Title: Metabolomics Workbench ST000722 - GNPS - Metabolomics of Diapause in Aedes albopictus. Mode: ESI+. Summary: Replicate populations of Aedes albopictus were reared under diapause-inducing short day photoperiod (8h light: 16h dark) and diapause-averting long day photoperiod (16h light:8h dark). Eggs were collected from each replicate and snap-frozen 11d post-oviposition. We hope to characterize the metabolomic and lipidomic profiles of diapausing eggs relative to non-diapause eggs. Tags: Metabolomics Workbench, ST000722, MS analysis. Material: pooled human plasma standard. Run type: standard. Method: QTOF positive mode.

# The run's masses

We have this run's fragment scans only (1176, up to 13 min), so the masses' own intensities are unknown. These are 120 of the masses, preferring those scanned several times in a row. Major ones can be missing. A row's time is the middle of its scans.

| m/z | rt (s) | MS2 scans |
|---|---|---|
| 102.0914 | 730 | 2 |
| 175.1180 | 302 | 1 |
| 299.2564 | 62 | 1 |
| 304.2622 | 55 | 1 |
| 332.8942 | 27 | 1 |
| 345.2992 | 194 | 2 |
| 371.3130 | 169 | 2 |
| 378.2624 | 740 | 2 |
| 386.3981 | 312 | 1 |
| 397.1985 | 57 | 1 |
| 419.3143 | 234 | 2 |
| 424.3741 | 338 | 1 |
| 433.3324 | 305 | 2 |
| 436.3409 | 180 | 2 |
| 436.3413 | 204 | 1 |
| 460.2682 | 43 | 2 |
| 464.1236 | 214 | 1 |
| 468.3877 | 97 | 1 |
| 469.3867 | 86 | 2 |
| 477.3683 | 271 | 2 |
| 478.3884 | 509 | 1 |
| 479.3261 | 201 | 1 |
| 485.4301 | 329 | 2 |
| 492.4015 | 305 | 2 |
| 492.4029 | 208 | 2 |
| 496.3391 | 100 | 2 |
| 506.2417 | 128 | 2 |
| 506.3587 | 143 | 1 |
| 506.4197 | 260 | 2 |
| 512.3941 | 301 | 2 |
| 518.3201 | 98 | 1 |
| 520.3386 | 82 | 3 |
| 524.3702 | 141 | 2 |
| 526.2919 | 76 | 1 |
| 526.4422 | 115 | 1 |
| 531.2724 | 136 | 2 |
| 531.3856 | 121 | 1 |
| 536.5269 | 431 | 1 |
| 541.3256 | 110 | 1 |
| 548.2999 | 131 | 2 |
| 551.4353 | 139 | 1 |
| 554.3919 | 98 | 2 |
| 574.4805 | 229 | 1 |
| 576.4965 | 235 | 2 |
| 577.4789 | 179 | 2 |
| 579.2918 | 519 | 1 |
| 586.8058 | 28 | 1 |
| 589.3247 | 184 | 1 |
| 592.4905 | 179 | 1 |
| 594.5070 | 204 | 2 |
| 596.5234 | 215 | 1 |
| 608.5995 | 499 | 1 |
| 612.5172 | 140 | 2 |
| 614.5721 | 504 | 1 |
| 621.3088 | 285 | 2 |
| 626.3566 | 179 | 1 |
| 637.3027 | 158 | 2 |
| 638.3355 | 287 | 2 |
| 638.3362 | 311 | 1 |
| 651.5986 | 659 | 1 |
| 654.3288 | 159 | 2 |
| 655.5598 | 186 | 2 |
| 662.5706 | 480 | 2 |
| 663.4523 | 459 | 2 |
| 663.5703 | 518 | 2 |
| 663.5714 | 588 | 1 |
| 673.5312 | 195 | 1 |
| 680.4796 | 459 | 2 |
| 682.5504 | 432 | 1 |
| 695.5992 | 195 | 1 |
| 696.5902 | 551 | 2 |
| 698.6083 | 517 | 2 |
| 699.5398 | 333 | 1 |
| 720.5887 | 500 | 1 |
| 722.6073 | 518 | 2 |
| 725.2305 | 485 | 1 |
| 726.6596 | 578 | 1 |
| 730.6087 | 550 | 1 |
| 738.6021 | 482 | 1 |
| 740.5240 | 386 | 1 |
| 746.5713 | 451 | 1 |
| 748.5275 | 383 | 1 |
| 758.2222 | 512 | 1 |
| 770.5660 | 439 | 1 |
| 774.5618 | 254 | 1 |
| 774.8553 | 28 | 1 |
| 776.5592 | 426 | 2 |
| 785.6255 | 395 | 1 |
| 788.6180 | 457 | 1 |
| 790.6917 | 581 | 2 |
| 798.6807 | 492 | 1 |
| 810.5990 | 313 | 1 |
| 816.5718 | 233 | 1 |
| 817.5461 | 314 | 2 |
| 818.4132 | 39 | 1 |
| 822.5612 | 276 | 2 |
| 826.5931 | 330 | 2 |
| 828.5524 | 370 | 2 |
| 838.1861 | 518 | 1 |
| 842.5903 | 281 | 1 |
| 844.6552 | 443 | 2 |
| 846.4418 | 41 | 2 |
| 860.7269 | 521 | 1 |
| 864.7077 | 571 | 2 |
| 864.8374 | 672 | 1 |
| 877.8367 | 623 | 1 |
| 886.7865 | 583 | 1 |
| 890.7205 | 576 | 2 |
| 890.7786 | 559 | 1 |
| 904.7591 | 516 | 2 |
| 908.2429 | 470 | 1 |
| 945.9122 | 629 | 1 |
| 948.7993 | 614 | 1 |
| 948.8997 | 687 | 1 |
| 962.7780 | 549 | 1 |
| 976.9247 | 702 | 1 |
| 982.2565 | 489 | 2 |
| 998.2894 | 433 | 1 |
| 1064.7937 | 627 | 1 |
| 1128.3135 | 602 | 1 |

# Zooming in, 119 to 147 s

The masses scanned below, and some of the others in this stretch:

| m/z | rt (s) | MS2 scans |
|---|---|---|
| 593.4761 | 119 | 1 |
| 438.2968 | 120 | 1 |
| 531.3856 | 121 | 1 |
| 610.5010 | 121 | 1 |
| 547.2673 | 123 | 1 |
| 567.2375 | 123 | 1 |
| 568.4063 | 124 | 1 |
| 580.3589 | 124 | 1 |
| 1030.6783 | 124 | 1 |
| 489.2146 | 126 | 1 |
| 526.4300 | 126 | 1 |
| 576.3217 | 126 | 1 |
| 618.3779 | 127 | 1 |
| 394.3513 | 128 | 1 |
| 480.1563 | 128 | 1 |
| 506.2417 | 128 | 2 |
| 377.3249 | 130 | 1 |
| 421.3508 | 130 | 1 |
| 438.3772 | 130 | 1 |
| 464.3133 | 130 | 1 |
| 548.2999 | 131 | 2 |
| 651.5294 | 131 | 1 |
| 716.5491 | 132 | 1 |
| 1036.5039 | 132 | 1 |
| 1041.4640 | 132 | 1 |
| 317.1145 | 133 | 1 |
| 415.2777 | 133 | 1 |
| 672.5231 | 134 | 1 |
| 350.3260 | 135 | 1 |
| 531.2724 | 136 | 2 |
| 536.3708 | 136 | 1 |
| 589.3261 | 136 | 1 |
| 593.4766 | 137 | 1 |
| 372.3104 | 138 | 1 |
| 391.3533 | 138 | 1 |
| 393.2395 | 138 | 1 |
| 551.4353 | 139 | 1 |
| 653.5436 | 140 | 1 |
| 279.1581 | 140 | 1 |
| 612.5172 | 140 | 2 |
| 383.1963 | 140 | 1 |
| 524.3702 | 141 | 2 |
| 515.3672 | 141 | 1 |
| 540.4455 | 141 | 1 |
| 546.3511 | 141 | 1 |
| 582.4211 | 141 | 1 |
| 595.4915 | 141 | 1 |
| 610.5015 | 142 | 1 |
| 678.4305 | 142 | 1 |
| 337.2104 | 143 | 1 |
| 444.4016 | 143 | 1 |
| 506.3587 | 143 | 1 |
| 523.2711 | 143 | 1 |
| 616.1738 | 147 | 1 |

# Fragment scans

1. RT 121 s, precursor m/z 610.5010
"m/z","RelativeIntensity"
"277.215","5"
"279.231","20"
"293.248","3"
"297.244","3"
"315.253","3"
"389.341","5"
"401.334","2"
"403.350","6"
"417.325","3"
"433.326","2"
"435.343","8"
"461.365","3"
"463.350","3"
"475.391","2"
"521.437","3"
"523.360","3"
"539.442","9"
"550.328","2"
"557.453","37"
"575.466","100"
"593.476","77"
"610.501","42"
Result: Likely formula C36H64O6 ([M+NH4]+, ion C36H68NO6+). Confidence 0.98.
Peaks: m/z 610.501 C36H68NO6+ precursor; m/z 593.476 C36H65O6+ (NH3 lost); m/z 575.466 C36H63O5+ (H2O + NH3 lost); m/z 557.453 C36H61O4+ (2 H2O + NH3 lost); m/z 539.442 C36H59O3+; m/z 389.341 C26H45O2+; m/z 279.231 C18H31O2+; m/z 277.215 C18H29O2+

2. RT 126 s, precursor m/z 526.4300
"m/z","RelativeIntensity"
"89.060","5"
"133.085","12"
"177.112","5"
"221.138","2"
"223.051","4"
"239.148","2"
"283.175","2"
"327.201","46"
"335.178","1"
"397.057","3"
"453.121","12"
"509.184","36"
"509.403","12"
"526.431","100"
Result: Likely formula C27H56O8 ([M+NH4]+, ion C27H60NO8+). Confidence 0.91. Likely class: Organooxygen compounds.
Peaks: m/z 526.431 C27H60NO8+ precursor; m/z 509.403 C27H57O8+ (NH3 lost); m/z 327.201 C14H31O8+; m/z 283.175 C12H27O7+

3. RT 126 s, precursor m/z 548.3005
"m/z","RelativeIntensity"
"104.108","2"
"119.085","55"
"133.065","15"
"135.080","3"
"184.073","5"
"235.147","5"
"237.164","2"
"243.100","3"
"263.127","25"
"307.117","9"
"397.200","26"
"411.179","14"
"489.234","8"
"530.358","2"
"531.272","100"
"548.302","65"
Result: Likely formula C33H38O6 ([M+NH4]+, ion C33H42NO6+). Confidence 0.89.
Peaks: m/z 548.302 C33H42NO6+ precursor; m/z 531.272 C33H39O6+ (NH3 lost); m/z 411.179 C24H27O6+; m/z 397.200 C24H29O5+; m/z 307.117 C16H19O6+; m/z 263.127 C15H19O4+; m/z 235.147 C18H19+; m/z 133.065 C9H9O+; m/z 119.085 C9H11+

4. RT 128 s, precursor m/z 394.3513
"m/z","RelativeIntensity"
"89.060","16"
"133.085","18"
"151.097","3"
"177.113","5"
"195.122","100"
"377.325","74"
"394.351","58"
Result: Likely formula C21H44O5 ([M+NH4]+, ion C21H48NO5+). Confidence 0.95. Likely class: Organooxygen compounds.
Peaks: m/z 394.351 C21H48NO5+ precursor; m/z 377.325 C21H45O5+ (NH3 lost); m/z 195.122 C8H19O5+
Structure candidates for C21H44O5 [M+NH4]+, most likely first: 2-[2-[2-(2-tridecoxyethoxy)ethoxy]ethoxy]ethanol, CCCCCCCCCCCCCOCCOCCOCCOCCO (0.26); 2-[2-[2-[2-(11-methyldodecoxy)ethoxy]ethoxy]ethoxy]ethanol, CC(C)CCCCCCCCCCOCCOCCOCCOCCO (0.03); not listed (0.71)

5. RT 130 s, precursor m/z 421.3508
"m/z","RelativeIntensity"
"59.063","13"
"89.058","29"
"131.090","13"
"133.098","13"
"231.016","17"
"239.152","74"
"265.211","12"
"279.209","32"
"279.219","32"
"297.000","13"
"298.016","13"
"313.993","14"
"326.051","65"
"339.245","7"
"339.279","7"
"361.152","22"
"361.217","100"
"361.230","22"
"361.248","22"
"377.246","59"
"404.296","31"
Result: Tentative composition C23H49O6+. This scan alone may not settle the call.

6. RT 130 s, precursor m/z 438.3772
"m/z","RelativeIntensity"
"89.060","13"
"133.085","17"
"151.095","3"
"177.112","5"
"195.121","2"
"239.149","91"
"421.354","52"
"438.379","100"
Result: Likely formula C23H48O6 ([M+NH4]+, ion C23H52NO6+). Confidence 0.98. Likely class: Organooxygen compounds.
Peaks: m/z 438.379 C23H52NO6+ precursor; m/z 421.354 C23H49O6+ (NH3 lost); m/z 239.149 C10H23O6+
Structure candidates for C23H48O6 [M+NH4]+, most likely first: 2-[2-[2-[2-(2-tridecoxyethoxy)ethoxy]ethoxy]ethoxy]ethanol, CCCCCCCCCCCCCOCCOCCOCCOCCOCCO (0.20); CCCCCCCCCCCC(C)OCCOCCOCCOCCOCCO (in silico) (0.08); CC(C)CC(C)CCCC(C)CCOCCOCCOCCOCCOCCO (0.03); not listed (0.69)

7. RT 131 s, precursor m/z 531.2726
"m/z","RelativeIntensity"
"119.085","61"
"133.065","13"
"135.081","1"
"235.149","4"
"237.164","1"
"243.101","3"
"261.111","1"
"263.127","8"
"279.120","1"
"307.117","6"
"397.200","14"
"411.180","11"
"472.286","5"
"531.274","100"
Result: Comes out with scan 3, and together they fit one molecule, C33H38O6, as [M+NH4]+ there and [M+H]+ here. The ion is then C33H39O6+.
Peaks: m/z 531.274 C33H39O6+ precursor; m/z 411.180 C24H27O6+; m/z 397.200 C24H29O5+; m/z 307.117 C16H19O6+; m/z 263.127 C15H19O4+; m/z 243.101 C15H15O3+; m/z 235.149 C18H19+; m/z 133.065 C9H9O+; m/z 119.085 C9H11+

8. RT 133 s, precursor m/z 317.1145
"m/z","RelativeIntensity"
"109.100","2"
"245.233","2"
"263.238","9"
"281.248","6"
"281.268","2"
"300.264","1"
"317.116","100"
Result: Tentative composition C16H22KO4+. This ion alone may not settle the call.

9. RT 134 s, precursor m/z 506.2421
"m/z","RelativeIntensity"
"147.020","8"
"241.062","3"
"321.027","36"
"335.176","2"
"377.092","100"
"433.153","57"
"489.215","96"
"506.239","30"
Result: Likely formula C23H38O7P2 ([M+NH4]+, ion C23H42NO7P2+). Confidence 0.81.
Peaks: m/z 506.239 C23H42NO7P2+ precursor; m/z 489.215 C23H39O7P2+ (NH3 lost); m/z 433.153 C19H31O7P2+ (C4H11N lost); m/z 377.092 C15H23O7P2+; m/z 321.027 C11H15O7P2+; m/z 147.020 C5H8O3P+
Structure candidates for C23H38O7P2 [M+NH4]+, most likely first: CC(C)(C)c1cc(C(C)(C)C)c(OP2OCC3(CO2)COP(=O)(O)OC3)c(C(C)(C)C)c1 (in silico) (0.18); not listed (0.82)

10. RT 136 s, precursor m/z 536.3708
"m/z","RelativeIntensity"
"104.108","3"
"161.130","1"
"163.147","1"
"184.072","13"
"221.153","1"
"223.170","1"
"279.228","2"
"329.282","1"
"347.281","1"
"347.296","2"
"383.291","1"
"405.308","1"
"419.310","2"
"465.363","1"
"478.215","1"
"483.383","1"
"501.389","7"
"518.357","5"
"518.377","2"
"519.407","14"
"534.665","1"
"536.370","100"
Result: Level 3: LPC 19:1 | C27H54NO7P | [M+H]+. Double-bond position and branching are not determined.
Peaks: m/z 536.370 C27H55NO7P+ precursor; m/z 518.357 C27H53NO6P+ (H2O lost); m/z 383.291 C19H44O5P+; m/z 223.170 C14H23O2+; m/z 221.153 C14H21O2+; m/z 104.108 C5H14NO+

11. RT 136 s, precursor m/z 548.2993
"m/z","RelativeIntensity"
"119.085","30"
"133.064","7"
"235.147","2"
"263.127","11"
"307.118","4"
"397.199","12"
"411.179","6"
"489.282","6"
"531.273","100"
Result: Likely formula C33H38O6 ([M+NH4]+, ion C33H42NO6+). Confidence 0.90.
Peaks: m/z 531.273 C33H39O6+ (NH3 lost); m/z 411.179 C24H27O6+; m/z 397.199 C24H29O5+; m/z 307.118 C16H19O6+; m/z 263.127 C15H19O4+; m/z 133.064 C9H9O+; m/z 119.085 C9H11+

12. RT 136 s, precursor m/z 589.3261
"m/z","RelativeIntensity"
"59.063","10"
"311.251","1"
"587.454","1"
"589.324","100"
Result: Tentative composition C35H45N2O6+. This ion alone may not settle the call.

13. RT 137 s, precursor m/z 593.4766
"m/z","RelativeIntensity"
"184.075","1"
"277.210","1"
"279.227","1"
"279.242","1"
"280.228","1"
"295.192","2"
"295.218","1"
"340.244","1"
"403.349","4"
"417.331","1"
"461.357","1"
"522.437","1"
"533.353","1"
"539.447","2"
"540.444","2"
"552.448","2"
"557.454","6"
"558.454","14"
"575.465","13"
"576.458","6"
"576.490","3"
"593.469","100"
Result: Mass differences fit H2O to 575.465, 2 H2O to 557.454.

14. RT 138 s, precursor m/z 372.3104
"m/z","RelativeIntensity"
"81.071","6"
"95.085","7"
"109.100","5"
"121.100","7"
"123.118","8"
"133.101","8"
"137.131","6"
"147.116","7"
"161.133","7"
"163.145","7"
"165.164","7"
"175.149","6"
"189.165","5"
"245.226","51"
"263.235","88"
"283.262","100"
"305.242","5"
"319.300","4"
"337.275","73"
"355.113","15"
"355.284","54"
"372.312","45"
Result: Lipid MG 18:2 (C21H38O4, [M+NH4]+); chains and positions are not fixed. Confidence 0.94.
Peaks: m/z 372.312 C21H42NO4+ precursor; m/z 355.284 C21H39O4+ (NH3 lost); m/z 283.262 C18H35O2+ (C3H7NO2 lost); m/z 263.235 C18H31O+; m/z 245.226 C18H29+; m/z 165.164 C12H21+; m/z 161.133 C12H17+; m/z 147.116 C11H15+; m/z 137.131 C10H17+; m/z 133.101 C10H13+; m/z 123.118 C9H15+; m/z 121.100 C9H13+; m/z 95.085 C7H11+

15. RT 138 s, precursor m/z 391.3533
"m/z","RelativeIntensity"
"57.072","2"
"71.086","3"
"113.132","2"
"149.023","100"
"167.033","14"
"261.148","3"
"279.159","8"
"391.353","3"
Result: Tentative composition C21H47N2O4+. This ion alone may not settle the call.

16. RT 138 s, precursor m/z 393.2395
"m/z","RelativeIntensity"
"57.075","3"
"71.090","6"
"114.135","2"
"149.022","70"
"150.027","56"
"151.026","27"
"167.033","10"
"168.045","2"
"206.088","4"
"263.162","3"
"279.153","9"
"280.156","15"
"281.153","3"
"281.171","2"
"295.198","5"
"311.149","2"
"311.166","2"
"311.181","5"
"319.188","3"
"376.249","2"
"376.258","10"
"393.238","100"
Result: Appears at about the same time as scan 14, and together they fit one molecule, C21H38O4, as [M+NH4]+ there and [M+K]+ here. That would make the ion C21H38KO4+.

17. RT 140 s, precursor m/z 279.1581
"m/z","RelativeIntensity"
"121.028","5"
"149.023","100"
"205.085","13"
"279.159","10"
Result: Likely formula C16H22O4 ([M+H]+, ion C16H23O4+). Confidence 0.77. Likely class: Benzene and substituted derivatives.
Peaks: m/z 279.159 C16H23O4+ precursor; m/z 205.085 C12H13O3+ (C4H10O lost); m/z 149.023 C8H5O3+; m/z 121.028 C7H5O2+
Structure candidates for C16H22O4 [M+H]+, most likely first: Dibutyl phthalate, CCCCOC(=O)c1ccccc1C(=O)OCCCC (0.32); Octyl hydrogen phthalate, CCCCCCCCOC(=O)c1ccccc1C(=O)O (0.12); Butyl isobutyl phthalate, CCCCOC(=O)c1ccccc1C(=O)OCC(C)C (0.09); Diisobutyl phthalate, CC(C)COC(=O)c1ccccc1C(=O)OCC(C)C (0.07); not listed (0.40)

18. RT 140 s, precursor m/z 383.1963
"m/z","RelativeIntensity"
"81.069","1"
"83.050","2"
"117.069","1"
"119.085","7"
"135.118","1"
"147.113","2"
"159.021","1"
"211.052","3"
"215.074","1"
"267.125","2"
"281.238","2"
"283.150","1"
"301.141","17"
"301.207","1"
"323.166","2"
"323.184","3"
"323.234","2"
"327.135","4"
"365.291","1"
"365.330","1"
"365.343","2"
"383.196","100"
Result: Mass differences fit C4H8 to 327.135. By mass alone: 119.085 C9H11+, 117.069 C9H9+.

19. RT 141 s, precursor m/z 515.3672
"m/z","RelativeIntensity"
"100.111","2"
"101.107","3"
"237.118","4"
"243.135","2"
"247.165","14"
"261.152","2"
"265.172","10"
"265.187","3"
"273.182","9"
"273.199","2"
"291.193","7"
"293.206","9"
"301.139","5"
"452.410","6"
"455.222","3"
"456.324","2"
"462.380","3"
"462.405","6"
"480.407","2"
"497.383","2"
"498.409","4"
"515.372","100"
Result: By mass alone: 101.107 C5H13N2+, 100.111 C6H14N+.

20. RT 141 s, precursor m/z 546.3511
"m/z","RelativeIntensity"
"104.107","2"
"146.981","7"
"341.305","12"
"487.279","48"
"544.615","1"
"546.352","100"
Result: Lipid LPC 18:0 (C26H54NO7P, [M+Na]+), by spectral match. Branching and the place of the chain on the backbone are not determined. Belongs to lysophosphatidylcholine.
Peaks: m/z 546.352 C26H54NNaO7P+ precursor; m/z 487.279 C23H45NaO7P+ (C3H9N lost); m/z 341.305 C21H41O3+; m/z 146.981 C2H5NaO4P+; m/z 104.107 C5H14NO+

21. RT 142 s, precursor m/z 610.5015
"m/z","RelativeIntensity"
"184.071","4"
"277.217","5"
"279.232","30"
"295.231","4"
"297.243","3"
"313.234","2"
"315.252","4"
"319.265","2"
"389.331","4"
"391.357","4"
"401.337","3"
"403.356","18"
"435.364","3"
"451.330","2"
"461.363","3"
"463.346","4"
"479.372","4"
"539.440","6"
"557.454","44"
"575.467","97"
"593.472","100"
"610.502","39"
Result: Likely formula C36H64O6 ([M+NH4]+, ion C36H68NO6+). Confidence 0.98.
Peaks: m/z 610.502 C36H68NO6+ precursor; m/z 575.467 C36H63O5+ (H2O + NH3 lost); m/z 557.454 C36H61O4+ (2 H2O + NH3 lost); m/z 479.372 C29H51O5+; m/z 403.356 C27H47O2+; m/z 391.357 C26H47O2+; m/z 279.232 C18H31O2+; m/z 277.217 C18H29O2+

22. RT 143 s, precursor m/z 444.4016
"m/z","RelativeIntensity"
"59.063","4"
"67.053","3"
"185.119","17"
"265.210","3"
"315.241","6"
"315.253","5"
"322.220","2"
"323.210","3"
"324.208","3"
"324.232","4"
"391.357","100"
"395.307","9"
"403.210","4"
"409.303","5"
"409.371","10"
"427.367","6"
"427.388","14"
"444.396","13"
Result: Ranked ion formulas (unconfirmed): C26H54NO4+, score 0.39.

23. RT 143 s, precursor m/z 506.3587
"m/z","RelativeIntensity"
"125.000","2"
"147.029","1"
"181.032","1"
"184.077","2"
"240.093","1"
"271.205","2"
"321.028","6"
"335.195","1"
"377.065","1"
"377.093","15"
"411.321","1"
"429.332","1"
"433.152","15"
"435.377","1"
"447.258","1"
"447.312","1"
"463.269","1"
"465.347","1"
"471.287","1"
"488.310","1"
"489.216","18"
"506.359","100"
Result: Tentative composition C26H53NO6P+.

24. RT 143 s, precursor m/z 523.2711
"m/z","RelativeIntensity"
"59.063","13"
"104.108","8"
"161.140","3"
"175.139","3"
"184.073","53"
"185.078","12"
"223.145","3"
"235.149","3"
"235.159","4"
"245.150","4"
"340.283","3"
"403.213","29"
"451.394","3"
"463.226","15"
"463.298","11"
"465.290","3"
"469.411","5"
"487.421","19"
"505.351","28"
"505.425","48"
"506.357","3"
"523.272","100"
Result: By mass alone: 161.140 C6H17N4O+, 104.108 C5H14NO+. Commonly read as 104.108 (choline), though other structures fit.

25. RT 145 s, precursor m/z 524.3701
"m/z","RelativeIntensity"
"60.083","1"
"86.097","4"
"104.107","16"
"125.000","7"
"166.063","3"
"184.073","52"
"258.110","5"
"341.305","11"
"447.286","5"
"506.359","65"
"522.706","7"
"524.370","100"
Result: Appears at about the same time as scan 20, and together they fit one molecule, C26H54NO7P, as [M+Na]+ there and [M+H]+ here. [M+H]+ of LPC 18:0, C26H54NO7P (rule-based lipid annotation). Branching and the place of the chain on the backbone are not determined.
Peaks: m/z 524.370 C26H55NO7P+ precursor; m/z 506.359 C26H53NO6P+ (H2O lost); m/z 447.286 C23H44O6P+; m/z 341.305 C21H41O3+; m/z 258.110 C8H21NO6P+; m/z 184.073 C5H15NO4P+; m/z 166.063 C5H13NO3P+; m/z 125.000 C2H6O4P+; m/z 104.107 C5H14NO+

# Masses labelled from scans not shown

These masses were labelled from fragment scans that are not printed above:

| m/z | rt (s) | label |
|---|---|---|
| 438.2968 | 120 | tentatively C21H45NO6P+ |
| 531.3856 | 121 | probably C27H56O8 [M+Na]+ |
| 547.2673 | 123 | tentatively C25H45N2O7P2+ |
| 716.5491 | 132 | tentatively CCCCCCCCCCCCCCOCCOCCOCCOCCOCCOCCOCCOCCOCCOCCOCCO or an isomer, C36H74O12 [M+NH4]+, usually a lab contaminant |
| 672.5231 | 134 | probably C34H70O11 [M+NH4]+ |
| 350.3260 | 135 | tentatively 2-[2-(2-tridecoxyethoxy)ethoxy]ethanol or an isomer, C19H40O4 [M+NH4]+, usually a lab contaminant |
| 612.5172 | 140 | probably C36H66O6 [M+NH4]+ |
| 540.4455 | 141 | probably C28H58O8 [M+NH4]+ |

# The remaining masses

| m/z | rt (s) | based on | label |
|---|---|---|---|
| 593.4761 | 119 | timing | probably [M+H]+ of the molecule that gives 610.5010 (C36H64O6) |
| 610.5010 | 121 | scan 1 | probably C36H64O6 [M+NH4]+ |
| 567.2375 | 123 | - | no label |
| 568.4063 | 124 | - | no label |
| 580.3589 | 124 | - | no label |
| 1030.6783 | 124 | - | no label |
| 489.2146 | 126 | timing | probably [M+H]+ of the molecule that gives 506.2417 (C23H38O7P2) |
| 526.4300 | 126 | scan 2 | probably C27H56O8 [M+NH4]+ |
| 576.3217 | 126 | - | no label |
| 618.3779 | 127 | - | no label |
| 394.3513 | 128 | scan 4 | probably C21H44O5 [M+NH4]+ |
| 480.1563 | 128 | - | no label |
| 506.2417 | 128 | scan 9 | probably C23H38O7P2 [M+NH4]+ |
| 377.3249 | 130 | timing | probably [M+H]+ of the molecule that gives 394.3513 (C21H44O5) |
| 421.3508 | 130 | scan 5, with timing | probably [M+H]+ of the molecule that gives 438.3772 (C23H48O6) |
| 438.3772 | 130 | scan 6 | probably C23H48O6 [M+NH4]+ |
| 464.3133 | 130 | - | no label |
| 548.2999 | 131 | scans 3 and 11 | probably C33H38O6 [M+NH4]+ |
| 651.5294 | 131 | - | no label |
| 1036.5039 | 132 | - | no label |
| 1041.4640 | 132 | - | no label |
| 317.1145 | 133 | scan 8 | tentatively C16H22KO4+ |
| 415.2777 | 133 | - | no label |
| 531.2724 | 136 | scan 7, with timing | probably [M+H]+ of the molecule that gives 548.2999 (C33H38O6) |
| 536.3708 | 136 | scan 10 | LPC 19:1, C27H54NO7P [M+H]+ |
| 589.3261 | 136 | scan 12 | tentatively C35H45N2O6+ |
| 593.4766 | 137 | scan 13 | no label |
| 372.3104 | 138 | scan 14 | MG 18:2, C21H38O4 [M+NH4]+ |
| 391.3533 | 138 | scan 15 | tentatively C21H47N2O4+ |
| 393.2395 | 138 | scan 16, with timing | probably [M+K]+ of the molecule that gives 372.3104 (MG 18:2) |
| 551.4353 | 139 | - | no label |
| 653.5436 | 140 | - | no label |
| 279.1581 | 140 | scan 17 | probably C16H22O4 [M+H]+ |
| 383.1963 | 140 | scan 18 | no label |
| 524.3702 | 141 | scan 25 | LPC 18:0, C26H54NO7P [M+H]+ |
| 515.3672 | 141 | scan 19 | no label |
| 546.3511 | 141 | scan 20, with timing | probably [M+Na]+ of the molecule that gives 524.3702 (LPC 18:0) |
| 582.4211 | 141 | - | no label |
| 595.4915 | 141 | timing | probably [M+H]+ of the molecule that gives 612.5172 (C36H66O6) |
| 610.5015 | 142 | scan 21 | probably C36H64O6 [M+NH4]+ |
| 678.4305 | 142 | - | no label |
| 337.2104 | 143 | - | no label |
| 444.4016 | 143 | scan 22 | no label |
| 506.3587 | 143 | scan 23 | tentatively C26H53NO6P+ |
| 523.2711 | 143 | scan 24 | no label |
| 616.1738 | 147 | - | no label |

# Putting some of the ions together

- At 121 s, 2 masses probably come from one molecule, C36H64O6: 610.5010 [M+NH4]+ and 593.4761 [M+H]+.
- At 128 s, 2 masses probably come from one molecule, C21H44O5: 394.3513 [M+NH4]+ and 377.3249 [M+H]+.
- At 128 s, 2 masses probably come from one molecule, C23H38O7P2: 506.2417 [M+NH4]+ and 489.2146 [M+H]+.
- At 130 s, 2 masses probably come from one molecule, C23H48O6: 438.3772 [M+NH4]+ and 421.3508 [M+H]+.
- At 131 s, 2 masses probably come from one molecule, C33H38O6: 548.2999 [M+NH4]+ and 531.2724 [M+H]+.
- At 138 s, 2 masses probably come from one molecule, MG 18:2 (C21H38O4): 372.3104 [M+NH4]+ and 393.2395 [M+K]+.
- At 140 s, 2 masses probably come from one molecule, C36H66O6: 612.5172 [M+NH4]+ and 595.4915 [M+H]+.
- At 141 s, 2 masses probably come from one molecule, LPC 18:0 (C26H54NO7P): 524.3702 [M+H]+ and 546.3511 [M+Na]+.